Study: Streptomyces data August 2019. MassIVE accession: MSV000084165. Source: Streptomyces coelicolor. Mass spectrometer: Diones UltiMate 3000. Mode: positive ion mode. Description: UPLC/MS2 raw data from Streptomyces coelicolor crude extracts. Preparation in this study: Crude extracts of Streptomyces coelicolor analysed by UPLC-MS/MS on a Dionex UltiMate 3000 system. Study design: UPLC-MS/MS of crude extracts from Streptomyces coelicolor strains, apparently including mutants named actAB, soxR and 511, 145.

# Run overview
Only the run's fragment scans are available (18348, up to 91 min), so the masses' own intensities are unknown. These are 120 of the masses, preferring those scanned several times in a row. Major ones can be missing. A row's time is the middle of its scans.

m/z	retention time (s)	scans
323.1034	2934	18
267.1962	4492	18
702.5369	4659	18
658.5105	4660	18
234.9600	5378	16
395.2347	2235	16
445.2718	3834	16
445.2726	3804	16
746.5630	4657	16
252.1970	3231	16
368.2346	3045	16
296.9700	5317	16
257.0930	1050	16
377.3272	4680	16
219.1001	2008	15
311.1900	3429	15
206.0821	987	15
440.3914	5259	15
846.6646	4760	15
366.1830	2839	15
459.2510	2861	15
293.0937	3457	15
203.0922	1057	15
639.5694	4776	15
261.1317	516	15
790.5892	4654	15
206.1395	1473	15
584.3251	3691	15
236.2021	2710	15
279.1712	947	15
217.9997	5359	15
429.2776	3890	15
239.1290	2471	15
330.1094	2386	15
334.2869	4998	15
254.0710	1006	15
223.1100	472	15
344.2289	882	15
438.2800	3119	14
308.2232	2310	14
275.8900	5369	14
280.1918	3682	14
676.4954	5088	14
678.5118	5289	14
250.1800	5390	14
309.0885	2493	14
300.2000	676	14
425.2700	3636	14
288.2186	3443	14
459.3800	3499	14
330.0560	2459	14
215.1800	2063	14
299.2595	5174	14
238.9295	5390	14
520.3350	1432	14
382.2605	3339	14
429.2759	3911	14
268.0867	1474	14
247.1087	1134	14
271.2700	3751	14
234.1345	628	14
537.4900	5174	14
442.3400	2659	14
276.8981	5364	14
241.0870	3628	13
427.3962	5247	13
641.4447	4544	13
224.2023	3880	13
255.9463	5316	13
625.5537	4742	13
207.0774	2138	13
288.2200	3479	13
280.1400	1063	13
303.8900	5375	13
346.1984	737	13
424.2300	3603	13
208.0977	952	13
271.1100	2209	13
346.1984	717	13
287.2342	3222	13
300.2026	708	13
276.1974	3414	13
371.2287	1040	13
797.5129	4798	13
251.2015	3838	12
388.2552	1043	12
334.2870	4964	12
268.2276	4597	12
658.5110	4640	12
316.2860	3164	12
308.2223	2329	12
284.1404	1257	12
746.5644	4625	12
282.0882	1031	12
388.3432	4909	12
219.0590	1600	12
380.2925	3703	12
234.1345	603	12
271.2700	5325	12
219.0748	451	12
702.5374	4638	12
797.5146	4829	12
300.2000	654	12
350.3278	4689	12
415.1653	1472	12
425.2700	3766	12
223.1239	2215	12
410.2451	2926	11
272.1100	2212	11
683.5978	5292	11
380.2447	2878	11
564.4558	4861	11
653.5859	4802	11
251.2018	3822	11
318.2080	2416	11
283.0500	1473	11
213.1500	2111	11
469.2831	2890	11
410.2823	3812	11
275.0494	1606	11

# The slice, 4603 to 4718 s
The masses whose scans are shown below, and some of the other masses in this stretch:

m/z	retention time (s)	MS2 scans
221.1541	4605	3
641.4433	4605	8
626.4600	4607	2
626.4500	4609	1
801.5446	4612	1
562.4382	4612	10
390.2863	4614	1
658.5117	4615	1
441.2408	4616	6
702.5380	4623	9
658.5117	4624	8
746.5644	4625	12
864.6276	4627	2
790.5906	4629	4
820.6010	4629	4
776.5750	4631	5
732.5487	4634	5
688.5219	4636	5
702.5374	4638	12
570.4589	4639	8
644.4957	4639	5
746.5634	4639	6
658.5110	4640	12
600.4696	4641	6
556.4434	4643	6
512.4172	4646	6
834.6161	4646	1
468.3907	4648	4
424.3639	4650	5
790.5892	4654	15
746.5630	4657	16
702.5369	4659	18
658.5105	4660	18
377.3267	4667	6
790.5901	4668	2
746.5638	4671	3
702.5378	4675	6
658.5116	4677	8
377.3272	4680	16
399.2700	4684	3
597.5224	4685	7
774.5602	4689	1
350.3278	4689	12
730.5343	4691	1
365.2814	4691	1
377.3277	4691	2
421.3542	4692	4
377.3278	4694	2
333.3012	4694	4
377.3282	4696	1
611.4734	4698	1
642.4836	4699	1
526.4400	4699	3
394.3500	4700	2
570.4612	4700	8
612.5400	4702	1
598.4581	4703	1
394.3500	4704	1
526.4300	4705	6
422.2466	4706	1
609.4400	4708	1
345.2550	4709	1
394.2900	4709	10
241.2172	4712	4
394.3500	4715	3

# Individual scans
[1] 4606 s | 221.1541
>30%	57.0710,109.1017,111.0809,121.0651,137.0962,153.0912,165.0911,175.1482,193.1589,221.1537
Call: Composition C14H21O2+; not identified further.
Fragment ions: 221.1537: precursor | 193.1589: C13H21O+ (CO lost) | 175.1482: C13H19+ (CH2O2 lost) | 165.0911: C10H13O2+ (C4H8 lost) | 153.0912: C9H13O2+ (C5H8 lost) | 137.0962: C9H13O+ (C5H8O lost) | 121.0651: C8H9O+ (C6H12O lost) | 111.0809: C7H11O+ (C7H10O lost) | 109.1017: C8H13+ (C6H8O2 lost) | 57.0710: C4H9+ (C10H12O2 lost)

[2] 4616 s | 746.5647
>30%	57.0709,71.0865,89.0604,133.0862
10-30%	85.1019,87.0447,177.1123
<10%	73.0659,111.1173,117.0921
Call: Ion C37H80NO13+, likely [M+NH4]+ of C37H76O13; structure open. Class: Organooxygen compounds.
Fragment ions: 177.1123: C8H17O4+ | 133.0862: C6H13O3+ | 117.0921: C6H13O2+ | 89.0604: C4H9O2+ | 87.0447: C4H7O2+ | 85.1019: C6H13+ | 73.0659: C4H9O+ | 71.0865: C5H11+ | 57.0709: C4H9+

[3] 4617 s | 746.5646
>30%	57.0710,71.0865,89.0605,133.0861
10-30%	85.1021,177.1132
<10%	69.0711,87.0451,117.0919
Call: Ion C37H80NO13+, likely [M+NH4]+ of C37H76O13; structure open. Class: Organooxygen compounds.
Fragment ions: 177.1132: C8H17O4+ | 133.0861: C6H13O3+ | 117.0919: C6H13O2+ | 89.0605: C4H9O2+ | 87.0451: C4H7O2+ | 85.1021: C6H13+ | 71.0865: C5H11+ | 57.0710: C4H9+

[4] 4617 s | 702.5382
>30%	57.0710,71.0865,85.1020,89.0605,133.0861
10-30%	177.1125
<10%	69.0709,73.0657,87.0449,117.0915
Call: Ion C35H76NO12+, likely [M+NH4]+ of C35H72O12; structure open. Class: Organooxygen compounds.
Fragment ions: 177.1125: C8H17O4+ | 133.0861: C6H13O3+ | 89.0605: C4H9O2+ | 87.0449: C4H7O2+ | 85.1020: C6H13+ | 71.0865: C5H11+ | 57.0710: C4H9+

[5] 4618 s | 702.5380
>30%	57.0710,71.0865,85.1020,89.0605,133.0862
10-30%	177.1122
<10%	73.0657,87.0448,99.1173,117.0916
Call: Ion C35H76NO12+, likely [M+NH4]+ of C35H72O12; structure open. Class: Organooxygen compounds.
Fragment ions: 177.1122: C8H17O4+ | 133.0862: C6H13O3+ | 117.0916: C6H13O2+ | 89.0605: C4H9O2+ | 87.0448: C4H7O2+ | 85.1020: C6H13+ | 73.0657: C4H9O+ | 71.0865: C5H11+ | 57.0710: C4H9+

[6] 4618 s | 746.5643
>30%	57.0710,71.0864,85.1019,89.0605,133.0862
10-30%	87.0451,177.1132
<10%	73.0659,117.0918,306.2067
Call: Ion C37H80NO13+, likely [M+NH4]+ of C37H76O13; structure open. Class: Organooxygen compounds.
Fragment ions: 177.1132: C8H17O4+ | 133.0862: C6H13O3+ | 117.0918: C6H13O2+ | 89.0605: C4H9O2+ | 87.0451: C4H7O2+ | 85.1019: C6H13+ | 73.0659: C4H9O+ | 71.0864: C5H11+ | 57.0710: C4H9+

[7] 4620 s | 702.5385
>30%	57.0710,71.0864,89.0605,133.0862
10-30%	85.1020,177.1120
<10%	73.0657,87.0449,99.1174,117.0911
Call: Ion C35H76NO12+, likely [M+NH4]+ of C35H72O12; structure open. Class: Organooxygen compounds.
Fragment ions: 133.0862: C6H13O3+ | 117.0911: C6H13O2+ | 99.1174: C7H15+ | 89.0605: C4H9O2+ | 87.0449: C4H7O2+ | 85.1020: C6H13+ | 73.0657: C4H9O+ | 71.0864: C5H11+ | 57.0710: C4H9+

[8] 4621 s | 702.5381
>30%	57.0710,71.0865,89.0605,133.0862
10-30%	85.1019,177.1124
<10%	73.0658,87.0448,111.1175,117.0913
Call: Ion C35H76NO12+, likely [M+NH4]+ of C35H72O12; structure open. Class: Organooxygen compounds.
Fragment ions: 177.1124: C8H17O4+ | 133.0862: C6H13O3+ | 117.0913: C6H13O2+ | 111.1175: C8H15+ | 89.0605: C4H9O2+ | 87.0448: C4H7O2+ | 85.1019: C6H13+ | 73.0658: C4H9O+ | 71.0865: C5H11+ | 57.0710: C4H9+

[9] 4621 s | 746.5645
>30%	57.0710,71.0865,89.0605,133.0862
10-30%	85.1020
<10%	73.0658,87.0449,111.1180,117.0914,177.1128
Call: Ion C37H80NO13+, likely [M+NH4]+ of C37H76O13; structure open. Class: Organooxygen compounds.
Fragment ions: 177.1128: C8H17O4+ | 133.0862: C6H13O3+ | 117.0914: C6H13O2+ | 111.1180: C8H15+ | 89.0605: C4H9O2+ | 87.0449: C4H7O2+ | 85.1020: C6H13+ | 73.0658: C4H9O+ | 71.0865: C5H11+ | 57.0710: C4H9+

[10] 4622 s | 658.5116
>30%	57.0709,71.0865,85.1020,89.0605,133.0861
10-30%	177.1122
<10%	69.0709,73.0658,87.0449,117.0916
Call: Tentatively C13-Alcohol-10-ethoxylate, CCCCCCCCCCCCCOCCOCCOCCOCCOCCOCCOCCOCCOCCOCCO or a related isomer (C33H68O11, [M+NH4]+). Class: Organooxygen compounds.
Possible structures for C33H68O11 [M+NH4]+ (probability): C13-Alcohol-10-ethoxylate, CCCCCCCCCCCCCOCCOCCOCCOCCOCCOCCOCCOCCOCCOCCO 0.38 | CC(C)CCCCCCCCCCOCCOCCOCCOCCOCCOCCOCCOCCOCCOCCO 0.04 | not listed 0.58
Fragment ions: 133.0861: C6H13O3+ | 117.0916: C6H13O2+ | 89.0605: C4H9O2+ | 87.0449: C4H7O2+ | 85.1020: C6H13+ | 73.0658: C4H9O+ | 71.0865: C5H11+ | 69.0709: C5H9+ | 57.0709: C4H9+

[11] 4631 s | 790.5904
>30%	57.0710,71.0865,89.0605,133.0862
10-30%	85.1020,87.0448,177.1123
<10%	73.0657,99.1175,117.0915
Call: Ion C39H84NO14+, likely [M+NH4]+ of C39H80O14; structure open. Class: Organooxygen compounds.
Possible structures for C39H80O14 [M+NH4]+ (probability): CCCCCCCCCCCCCOCCOCCOCCOCCOCCOCCOCCOCCOCCOCCOCCOCCOCCO 0.26 | CC(C)CCCCCCCCCCOCCOCCOCCOCCOCCOCCOCCOCCOCCOCCOCCOCCOCCO 0.05 | not listed 0.69
Fragment ions: 177.1123: C8H17O4+ | 133.0862: C6H13O3+ | 117.0915: C6H13O2+ | 99.1175: C7H15+ | 89.0605: C4H9O2+ | 87.0448: C4H7O2+ | 85.1020: C6H13+ | 73.0657: C4H9O+ | 71.0865: C5H11+ | 57.0710: C4H9+

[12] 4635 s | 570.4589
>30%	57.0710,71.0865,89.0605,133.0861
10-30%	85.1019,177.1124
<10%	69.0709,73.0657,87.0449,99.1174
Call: Tentatively CCCCCCCCCCCCCOCCOCCOCCOCCOCCOCCOCCOCCO or a related isomer (C29H60O9, [M+NH4]+). Class: Organooxygen compounds.
Possible structures for C29H60O9 [M+NH4]+ (probability): CCCCCCCCCCCCCOCCOCCOCCOCCOCCOCCOCCOCCO 0.41 | CC(C)CCCCCCCCCCOCCOCCOCCOCCOCCOCCOCCOCCO 0.10 | not listed 0.49
Fragment ions: 177.1124: C8H17O4+ | 133.0861: C6H13O3+ | 99.1174: C7H15+ | 89.0605: C4H9O2+ | 87.0449: C4H7O2+ | 85.1019: C6H13+ | 73.0657: C4H9O+ | 71.0865: C5H11+ | 57.0710: C4H9+

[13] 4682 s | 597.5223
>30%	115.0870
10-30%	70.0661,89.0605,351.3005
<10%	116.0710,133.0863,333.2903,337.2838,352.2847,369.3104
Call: Ion C35H69N2O5+, likely [M+H]+ of C35H68N2O5; structure open. Class: Carboxylic acids and derivatives.
Possible structures for C35H68N2O5 [M+H]+ (probability): CCCCCCCCCCCCC(CC(=O)NC(CCCN)C(=O)O)OC(=O)CCCCCCCCCCCC(C)C (in silico) 0.10 | CC(C)CCCCCCCCCCCC(=O)OC(CCCCCCCCCC(C)C)CC(=O)NC(CCCN)C(=O)O (in silico) 0.05 | CCCCCCCCCCCCCCC(=O)OC(CCCCCCC)CCCCCCC(=O)NC(CCCN)C(=O)O 0.03 | 5-amino-2-(9-undecanoyloxynonadecanoylamino)pentanoic acid, CCCCCCCCCCC(=O)OC(CCCCCCCCCC)CCCCCCCC(=O)NC(CCCN)C(=O)O 0.03 | not listed 0.79
Fragment ions: 116.0710: C5H10NO2+ | 115.0870: C5H11N2O+ | 70.0661: C4H8N+

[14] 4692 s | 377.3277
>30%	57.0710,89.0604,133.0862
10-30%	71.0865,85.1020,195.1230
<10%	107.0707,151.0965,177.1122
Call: Tentatively 2-[2-[2-(2-tridecoxyethoxy)ethoxy]ethoxy]ethanol, CCCCCCCCCCCCCOCCOCCOCCOCCO or a related isomer (C21H44O5, [M+H]+). Class: Organooxygen compounds.
Fragment ions: 195.1230: C8H19O5+ (C13H26 lost) | 151.0965: C6H15O4+ | 107.0707: C4H11O3+ | 85.1020: C6H13+ | 71.0865: C5H11+ | 57.0710: C4H9+

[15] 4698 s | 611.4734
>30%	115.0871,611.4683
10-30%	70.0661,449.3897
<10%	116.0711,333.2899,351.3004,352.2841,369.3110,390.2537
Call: Fragments with one fitting formula: 116.0711 C5H10NO2+, 115.0871 C5H11N2O+, 70.0661 C4H8N+. Possible markers: 70.0661 (proline immonium). Formula: undetermined. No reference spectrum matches.

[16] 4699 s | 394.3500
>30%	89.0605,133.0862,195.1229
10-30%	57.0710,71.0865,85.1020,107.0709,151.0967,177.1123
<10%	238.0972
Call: Fragments with one fitting formula: 107.0709 C4H11O3+, 89.0605 C4H9O2+, 85.1020 C6H13+, 71.0865 C5H11+. Possible markers: 89.0605 (polyethylene glycol unit). Formula: undetermined. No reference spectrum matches.

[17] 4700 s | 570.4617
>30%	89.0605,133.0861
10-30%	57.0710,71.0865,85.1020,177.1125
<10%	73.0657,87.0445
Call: Tentatively CCCCCCCCCCCCCOCCOCCOCCOCCOCCOCCOCCOCCO or a related isomer (C29H60O9, [M+NH4]+). Class: Organooxygen compounds.
Fragment ions: 177.1125: C8H17O4+ | 133.0861: C6H13O3+ | 89.0605: C4H9O2+ | 87.0445: C4H7O2+ | 85.1020: C6H13+ | 71.0865: C5H11+ | 57.0710: C4H9+

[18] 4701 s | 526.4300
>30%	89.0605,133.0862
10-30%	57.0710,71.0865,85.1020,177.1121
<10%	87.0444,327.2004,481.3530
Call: Fragments with one fitting formula: 89.0605 C4H9O2+, 85.1020 C6H13+, 71.0865 C5H11+. Possible markers: 89.0605 (polyethylene glycol unit). Formula: undetermined. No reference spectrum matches.

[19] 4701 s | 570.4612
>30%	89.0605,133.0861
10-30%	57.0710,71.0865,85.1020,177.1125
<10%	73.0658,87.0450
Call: Tentatively CCCCCCCCCCCCCOCCOCCOCCOCCOCCOCCOCCOCCO or a related isomer (C29H60O9, [M+NH4]+). Class: Organooxygen compounds.
Possible structures for C29H60O9 [M+NH4]+ (probability): CCCCCCCCCCCCCOCCOCCOCCOCCOCCOCCOCCOCCO 0.41 | CC(C)CCCCCCCCCCOCCOCCOCCOCCOCCOCCOCCOCCO 0.10 | not listed 0.49
Fragment ions: 177.1125: C8H17O4+ | 133.0861: C6H13O3+ | 89.0605: C4H9O2+ | 85.1020: C6H13+ | 73.0658: C4H9O+ | 71.0865: C5H11+ | 57.0710: C4H9+

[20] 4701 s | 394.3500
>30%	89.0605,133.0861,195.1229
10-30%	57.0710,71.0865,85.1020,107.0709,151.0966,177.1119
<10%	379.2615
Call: Fragments with one fitting formula: 107.0709 C4H11O3+, 89.0605 C4H9O2+, 85.1020 C6H13+, 71.0865 C5H11+. Possible markers: 89.0605 (polyethylene glycol unit). Formula: undetermined. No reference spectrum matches.

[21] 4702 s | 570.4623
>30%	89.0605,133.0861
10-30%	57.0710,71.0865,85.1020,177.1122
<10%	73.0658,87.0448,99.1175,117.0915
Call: Tentatively CCCCCCCCCCCCCOCCOCCOCCOCCOCCOCCOCCOCCO or a related isomer (C29H60O9, [M+NH4]+). Class: Organooxygen compounds.
Possible structures for C29H60O9 [M+NH4]+ (probability): CCCCCCCCCCCCCOCCOCCOCCOCCOCCOCCOCCOCCO 0.41 | CC(C)CCCCCCCCCCOCCOCCOCCOCCOCCOCCOCCOCCO 0.10 | not listed 0.49
Fragment ions: 177.1122: C8H17O4+ | 133.0861: C6H13O3+ | 117.0915: C6H13O2+ | 89.0605: C4H9O2+ | 87.0448: C4H7O2+ | 85.1020: C6H13+ | 73.0658: C4H9O+ | 71.0865: C5H11+ | 57.0710: C4H9+

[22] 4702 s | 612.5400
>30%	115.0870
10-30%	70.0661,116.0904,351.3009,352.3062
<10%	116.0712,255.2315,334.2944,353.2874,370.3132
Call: Ion C36H71N2O5+, likely [M+H]+ of C36H70N2O5; structure open. Class: Carboxylic acids and derivatives. What was isolated is the M+1 isotope of that ion.

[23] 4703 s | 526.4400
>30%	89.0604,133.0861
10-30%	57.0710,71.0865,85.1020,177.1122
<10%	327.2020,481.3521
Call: Fragments with one fitting formula: 89.0604 C4H9O2+, 85.1020 C6H13+, 71.0865 C5H11+. Possible markers: 89.0604 (polyethylene glycol unit). Formula: undetermined. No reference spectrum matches.

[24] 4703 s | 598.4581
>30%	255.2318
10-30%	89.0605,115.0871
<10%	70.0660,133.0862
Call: Fragments with one fitting formula: 115.0871 C5H11N2O+, 89.0605 C4H9O2+, 70.0660 C4H8N+. Formula: undetermined. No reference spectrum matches.

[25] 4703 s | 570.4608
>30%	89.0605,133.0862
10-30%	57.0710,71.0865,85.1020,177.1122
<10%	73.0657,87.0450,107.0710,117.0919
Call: Tentatively CCCCCCCCCCCCCOCCOCCOCCOCCOCCOCCOCCOCCO or a related isomer (C29H60O9, [M+NH4]+). Class: Organooxygen compounds.
Possible structures for C29H60O9 [M+NH4]+ (probability): CCCCCCCCCCCCCOCCOCCOCCOCCOCCOCCOCCOCCO 0.41 | CC(C)CCCCCCCCCCOCCOCCOCCOCCOCCOCCOCCOCCO 0.10 | not listed 0.49
Fragment ions: 133.0862: C6H13O3+ | 89.0605: C4H9O2+ | 87.0450: C4H7O2+ | 85.1020: C6H13+ | 73.0657: C4H9O+ | 71.0865: C5H11+ | 57.0710: C4H9+

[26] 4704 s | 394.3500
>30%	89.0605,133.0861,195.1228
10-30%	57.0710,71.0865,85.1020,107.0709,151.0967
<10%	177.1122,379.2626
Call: Fragments with one fitting formula: 107.0709 C4H11O3+, 89.0605 C4H9O2+, 85.1020 C6H13+, 71.0865 C5H11+. Possible markers: 89.0605 (polyethylene glycol unit). Formula: undetermined. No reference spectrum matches.

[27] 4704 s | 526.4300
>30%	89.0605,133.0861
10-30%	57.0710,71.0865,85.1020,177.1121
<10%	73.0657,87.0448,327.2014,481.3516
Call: Fragments with one fitting formula: 89.0605 C4H9O2+, 85.1020 C6H13+, 71.0865 C5H11+. Possible markers: 89.0605 (polyethylene glycol unit). Formula: undetermined. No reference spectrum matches.

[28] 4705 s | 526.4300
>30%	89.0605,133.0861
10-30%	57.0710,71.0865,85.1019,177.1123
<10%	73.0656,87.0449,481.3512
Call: Fragments with one fitting formula: 89.0605 C4H9O2+, 85.1019 C6H13+, 71.0865 C5H11+. Possible markers: 89.0605 (polyethylene glycol unit). Formula: undetermined. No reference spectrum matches.

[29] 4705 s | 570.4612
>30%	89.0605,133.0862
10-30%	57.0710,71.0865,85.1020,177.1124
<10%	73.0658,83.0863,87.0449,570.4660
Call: Tentatively CCCCCCCCCCCCCOCCOCCOCCOCCOCCOCCOCCOCCO or a related isomer (C29H60O9, [M+NH4]+). Class: Organooxygen compounds.
Possible structures for C29H60O9 [M+NH4]+ (probability): CCCCCCCCCCCCCOCCOCCOCCOCCOCCOCCOCCOCCO 0.41 | CC(C)CCCCCCCCCCOCCOCCOCCOCCOCCOCCOCCOCCO 0.10 | not listed 0.49
Fragment ions: 570.4660: precursor | 177.1124: C8H17O4+ | 133.0862: C6H13O3+ | 89.0605: C4H9O2+ | 87.0449: C4H7O2+ | 85.1020: C6H13+ | 73.0658: C4H9O+ | 71.0865: C5H11+ | 57.0710: C4H9+

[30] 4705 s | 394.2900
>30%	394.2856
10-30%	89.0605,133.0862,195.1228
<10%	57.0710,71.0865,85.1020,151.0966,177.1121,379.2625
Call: Fragments with one fitting formula: 89.0605 C4H9O2+, 85.1020 C6H13+, 71.0865 C5H11+. Possible markers: 89.0605 (polyethylene glycol unit). Formula: undetermined. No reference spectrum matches.

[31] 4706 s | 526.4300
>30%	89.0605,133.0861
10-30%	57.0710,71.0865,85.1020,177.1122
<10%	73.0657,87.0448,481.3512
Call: Fragments with one fitting formula: 89.0605 C4H9O2+, 85.1020 C6H13+, 71.0865 C5H11+. Possible markers: 89.0605 (polyethylene glycol unit). Formula: undetermined. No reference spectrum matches.

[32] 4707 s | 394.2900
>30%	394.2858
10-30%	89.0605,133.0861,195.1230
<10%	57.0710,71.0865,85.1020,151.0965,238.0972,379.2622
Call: Fragments with one fitting formula: 89.0605 C4H9O2+, 85.1020 C6H13+, 71.0865 C5H11+. Possible markers: 89.0605 (polyethylene glycol unit). Formula: undetermined. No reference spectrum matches.

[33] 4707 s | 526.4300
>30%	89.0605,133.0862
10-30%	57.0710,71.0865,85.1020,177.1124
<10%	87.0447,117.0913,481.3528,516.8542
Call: Fragments with one fitting formula: 89.0605 C4H9O2+, 85.1020 C6H13+, 71.0865 C5H11+. Possible markers: 89.0605 (polyethylene glycol unit). Formula: undetermined. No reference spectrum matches.

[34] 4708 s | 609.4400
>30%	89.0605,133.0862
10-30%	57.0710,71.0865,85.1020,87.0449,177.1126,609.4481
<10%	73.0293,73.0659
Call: Fragments with one fitting formula: 89.0605 C4H9O2+, 87.0449 C4H7O2+, 85.1020 C6H13+, 73.0659 C4H9O+, 73.0293 C3H5O2+, 71.0865 C5H11+. Possible markers: 89.0605 (polyethylene glycol unit). Candidate ion formulas, none certain: C35H61O8+, score 0.25. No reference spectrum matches.

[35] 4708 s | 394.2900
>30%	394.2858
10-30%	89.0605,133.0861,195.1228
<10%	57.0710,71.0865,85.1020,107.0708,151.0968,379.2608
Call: Fragments with one fitting formula: 107.0708 C4H11O3+, 89.0605 C4H9O2+, 85.1020 C6H13+, 71.0865 C5H11+. Possible markers: 89.0605 (polyethylene glycol unit). Formula: undetermined. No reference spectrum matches.

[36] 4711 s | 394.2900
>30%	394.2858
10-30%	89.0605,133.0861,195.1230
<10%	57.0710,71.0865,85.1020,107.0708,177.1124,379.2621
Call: Fragments with one fitting formula: 107.0708 C4H11O3+, 89.0605 C4H9O2+, 85.1020 C6H13+, 71.0865 C5H11+. Possible markers: 89.0605 (polyethylene glycol unit). Formula: undetermined. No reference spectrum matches.

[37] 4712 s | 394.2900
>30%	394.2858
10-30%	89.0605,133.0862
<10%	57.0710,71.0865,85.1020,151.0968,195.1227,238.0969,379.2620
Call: Fragments with one fitting formula: 89.0605 C4H9O2+, 85.1020 C6H13+, 71.0865 C5H11+. Possible markers: 89.0605 (polyethylene glycol unit). Formula: undetermined. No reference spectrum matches.

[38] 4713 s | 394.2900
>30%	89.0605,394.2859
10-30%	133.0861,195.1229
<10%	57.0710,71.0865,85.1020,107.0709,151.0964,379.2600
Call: Fragments with one fitting formula: 107.0709 C4H11O3+, 89.0605 C4H9O2+, 85.1020 C6H13+, 71.0865 C5H11+. Possible markers: 89.0605 (polyethylene glycol unit). Formula: undetermined. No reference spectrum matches.

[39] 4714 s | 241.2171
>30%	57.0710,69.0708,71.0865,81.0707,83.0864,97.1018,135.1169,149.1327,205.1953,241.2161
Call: Losses from the precursor: 2 H2O to 205.1953. Fragments with one fitting formula: 97.1018 C7H13+, 83.0864 C6H11+, 81.0707 C6H9+, 71.0865 C5H11+, 69.0708 C5H9+. Formula: undetermined. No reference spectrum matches.

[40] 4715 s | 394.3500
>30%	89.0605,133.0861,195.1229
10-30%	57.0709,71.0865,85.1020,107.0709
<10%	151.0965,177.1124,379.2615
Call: Fragments with one fitting formula: 107.0709 C4H11O3+, 89.0605 C4H9O2+, 85.1020 C6H13+, 71.0865 C5H11+. Possible markers: 89.0605 (polyethylene glycol unit). Formula: undetermined. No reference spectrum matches.

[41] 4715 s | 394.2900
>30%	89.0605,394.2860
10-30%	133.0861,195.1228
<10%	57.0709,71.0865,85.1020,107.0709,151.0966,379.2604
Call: Fragments with one fitting formula: 107.0709 C4H11O3+, 89.0605 C4H9O2+, 85.1020 C6H13+, 71.0865 C5H11+. Possible markers: 89.0605 (polyethylene glycol unit). Formula: undetermined. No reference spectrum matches.

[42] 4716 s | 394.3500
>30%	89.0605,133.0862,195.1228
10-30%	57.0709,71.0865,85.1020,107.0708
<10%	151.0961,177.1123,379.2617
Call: Fragments with one fitting formula: 107.0708 C4H11O3+, 89.0605 C4H9O2+, 85.1020 C6H13+, 71.0865 C5H11+. Possible markers: 89.0605 (polyethylene glycol unit). Formula: undetermined. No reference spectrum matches.

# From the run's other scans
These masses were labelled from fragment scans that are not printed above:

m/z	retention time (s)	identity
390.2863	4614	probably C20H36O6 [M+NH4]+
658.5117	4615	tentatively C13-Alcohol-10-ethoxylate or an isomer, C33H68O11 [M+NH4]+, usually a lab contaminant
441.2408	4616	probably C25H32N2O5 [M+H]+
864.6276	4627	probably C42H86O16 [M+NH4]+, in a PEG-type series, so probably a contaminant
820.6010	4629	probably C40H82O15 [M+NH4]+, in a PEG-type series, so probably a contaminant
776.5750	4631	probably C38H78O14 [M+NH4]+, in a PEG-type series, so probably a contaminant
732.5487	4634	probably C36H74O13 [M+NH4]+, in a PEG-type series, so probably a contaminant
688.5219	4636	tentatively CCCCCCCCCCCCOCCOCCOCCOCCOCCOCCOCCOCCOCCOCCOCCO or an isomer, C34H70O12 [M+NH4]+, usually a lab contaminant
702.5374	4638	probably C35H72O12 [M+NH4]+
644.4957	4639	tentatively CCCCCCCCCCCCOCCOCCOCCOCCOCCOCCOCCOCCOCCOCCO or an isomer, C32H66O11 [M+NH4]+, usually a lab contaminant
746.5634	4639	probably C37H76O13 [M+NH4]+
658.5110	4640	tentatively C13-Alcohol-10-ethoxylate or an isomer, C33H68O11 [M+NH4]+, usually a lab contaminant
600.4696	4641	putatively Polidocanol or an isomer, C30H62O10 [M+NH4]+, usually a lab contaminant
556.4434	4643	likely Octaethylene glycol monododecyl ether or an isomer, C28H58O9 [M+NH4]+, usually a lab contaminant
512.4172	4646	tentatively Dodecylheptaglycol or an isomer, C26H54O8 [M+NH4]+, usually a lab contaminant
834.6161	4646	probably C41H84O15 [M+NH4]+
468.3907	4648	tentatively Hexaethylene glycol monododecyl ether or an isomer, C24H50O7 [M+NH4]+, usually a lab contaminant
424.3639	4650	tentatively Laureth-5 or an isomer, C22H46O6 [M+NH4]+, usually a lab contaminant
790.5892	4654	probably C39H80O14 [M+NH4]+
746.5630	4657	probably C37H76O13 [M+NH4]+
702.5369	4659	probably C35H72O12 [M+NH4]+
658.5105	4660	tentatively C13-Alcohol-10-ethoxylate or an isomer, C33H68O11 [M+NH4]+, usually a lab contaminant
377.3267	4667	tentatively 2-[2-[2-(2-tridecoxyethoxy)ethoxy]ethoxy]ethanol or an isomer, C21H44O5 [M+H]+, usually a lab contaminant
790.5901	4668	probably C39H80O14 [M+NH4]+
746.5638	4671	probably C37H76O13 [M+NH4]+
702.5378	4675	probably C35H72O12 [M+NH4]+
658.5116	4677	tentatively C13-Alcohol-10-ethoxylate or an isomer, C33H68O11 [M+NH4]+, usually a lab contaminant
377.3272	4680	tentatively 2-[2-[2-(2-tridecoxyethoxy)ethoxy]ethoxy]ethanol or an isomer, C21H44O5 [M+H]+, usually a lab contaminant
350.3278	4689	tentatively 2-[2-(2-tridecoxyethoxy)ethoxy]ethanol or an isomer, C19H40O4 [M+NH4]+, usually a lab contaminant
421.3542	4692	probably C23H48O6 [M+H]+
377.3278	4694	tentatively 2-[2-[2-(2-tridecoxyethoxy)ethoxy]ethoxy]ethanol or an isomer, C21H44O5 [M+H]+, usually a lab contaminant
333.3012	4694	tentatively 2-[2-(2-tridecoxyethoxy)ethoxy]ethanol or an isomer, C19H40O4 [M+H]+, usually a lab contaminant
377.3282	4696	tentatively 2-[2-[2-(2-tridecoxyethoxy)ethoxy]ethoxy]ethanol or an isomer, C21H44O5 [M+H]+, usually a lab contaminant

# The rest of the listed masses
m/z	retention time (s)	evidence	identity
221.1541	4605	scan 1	C14H21O2+
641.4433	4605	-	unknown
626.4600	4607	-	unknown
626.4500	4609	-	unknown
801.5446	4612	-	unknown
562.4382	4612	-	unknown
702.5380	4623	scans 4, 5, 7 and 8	probably C35H72O12 [M+NH4]+
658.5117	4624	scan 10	tentatively C13-Alcohol-10-ethoxylate or an isomer, C33H68O11 [M+NH4]+, usually a lab contaminant
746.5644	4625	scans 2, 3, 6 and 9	probably C37H76O13 [M+NH4]+
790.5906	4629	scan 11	probably C39H80O14 [M+NH4]+
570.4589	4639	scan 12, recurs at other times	tentatively CCCCCCCCCCCCCOCCOCCOCCOCCOCCOCCOCCOCCO or an isomer, C29H60O9 [M+NH4]+, usually a lab contaminant (perhaps background, or a peak's tail)
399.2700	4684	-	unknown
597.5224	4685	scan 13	probably C35H68N2O5 [M+H]+
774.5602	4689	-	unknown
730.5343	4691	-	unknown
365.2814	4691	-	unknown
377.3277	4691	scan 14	tentatively 2-[2-[2-(2-tridecoxyethoxy)ethoxy]ethoxy]ethanol or an isomer, C21H44O5 [M+H]+, usually a lab contaminant
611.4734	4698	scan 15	unknown
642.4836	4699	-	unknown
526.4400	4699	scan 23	unknown
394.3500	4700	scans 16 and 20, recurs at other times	unknown (perhaps background, or a peak's tail)
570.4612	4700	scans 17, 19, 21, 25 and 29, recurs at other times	tentatively CCCCCCCCCCCCCOCCOCCOCCOCCOCCOCCOCCOCCO or an isomer, C29H60O9 [M+NH4]+, usually a lab contaminant (perhaps background, or a peak's tail)
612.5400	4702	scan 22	perhaps an isotope peak of C36H71N2O5+
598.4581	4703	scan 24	unknown
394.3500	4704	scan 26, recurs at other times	unknown (perhaps background, or a peak's tail)
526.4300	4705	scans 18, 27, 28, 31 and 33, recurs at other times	unknown (perhaps background, or a peak's tail)
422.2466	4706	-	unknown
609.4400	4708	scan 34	unknown
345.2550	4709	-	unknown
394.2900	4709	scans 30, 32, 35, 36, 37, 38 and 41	unknown
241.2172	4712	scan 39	unknown
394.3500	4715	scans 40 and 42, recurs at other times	unknown (perhaps background, or a peak's tail)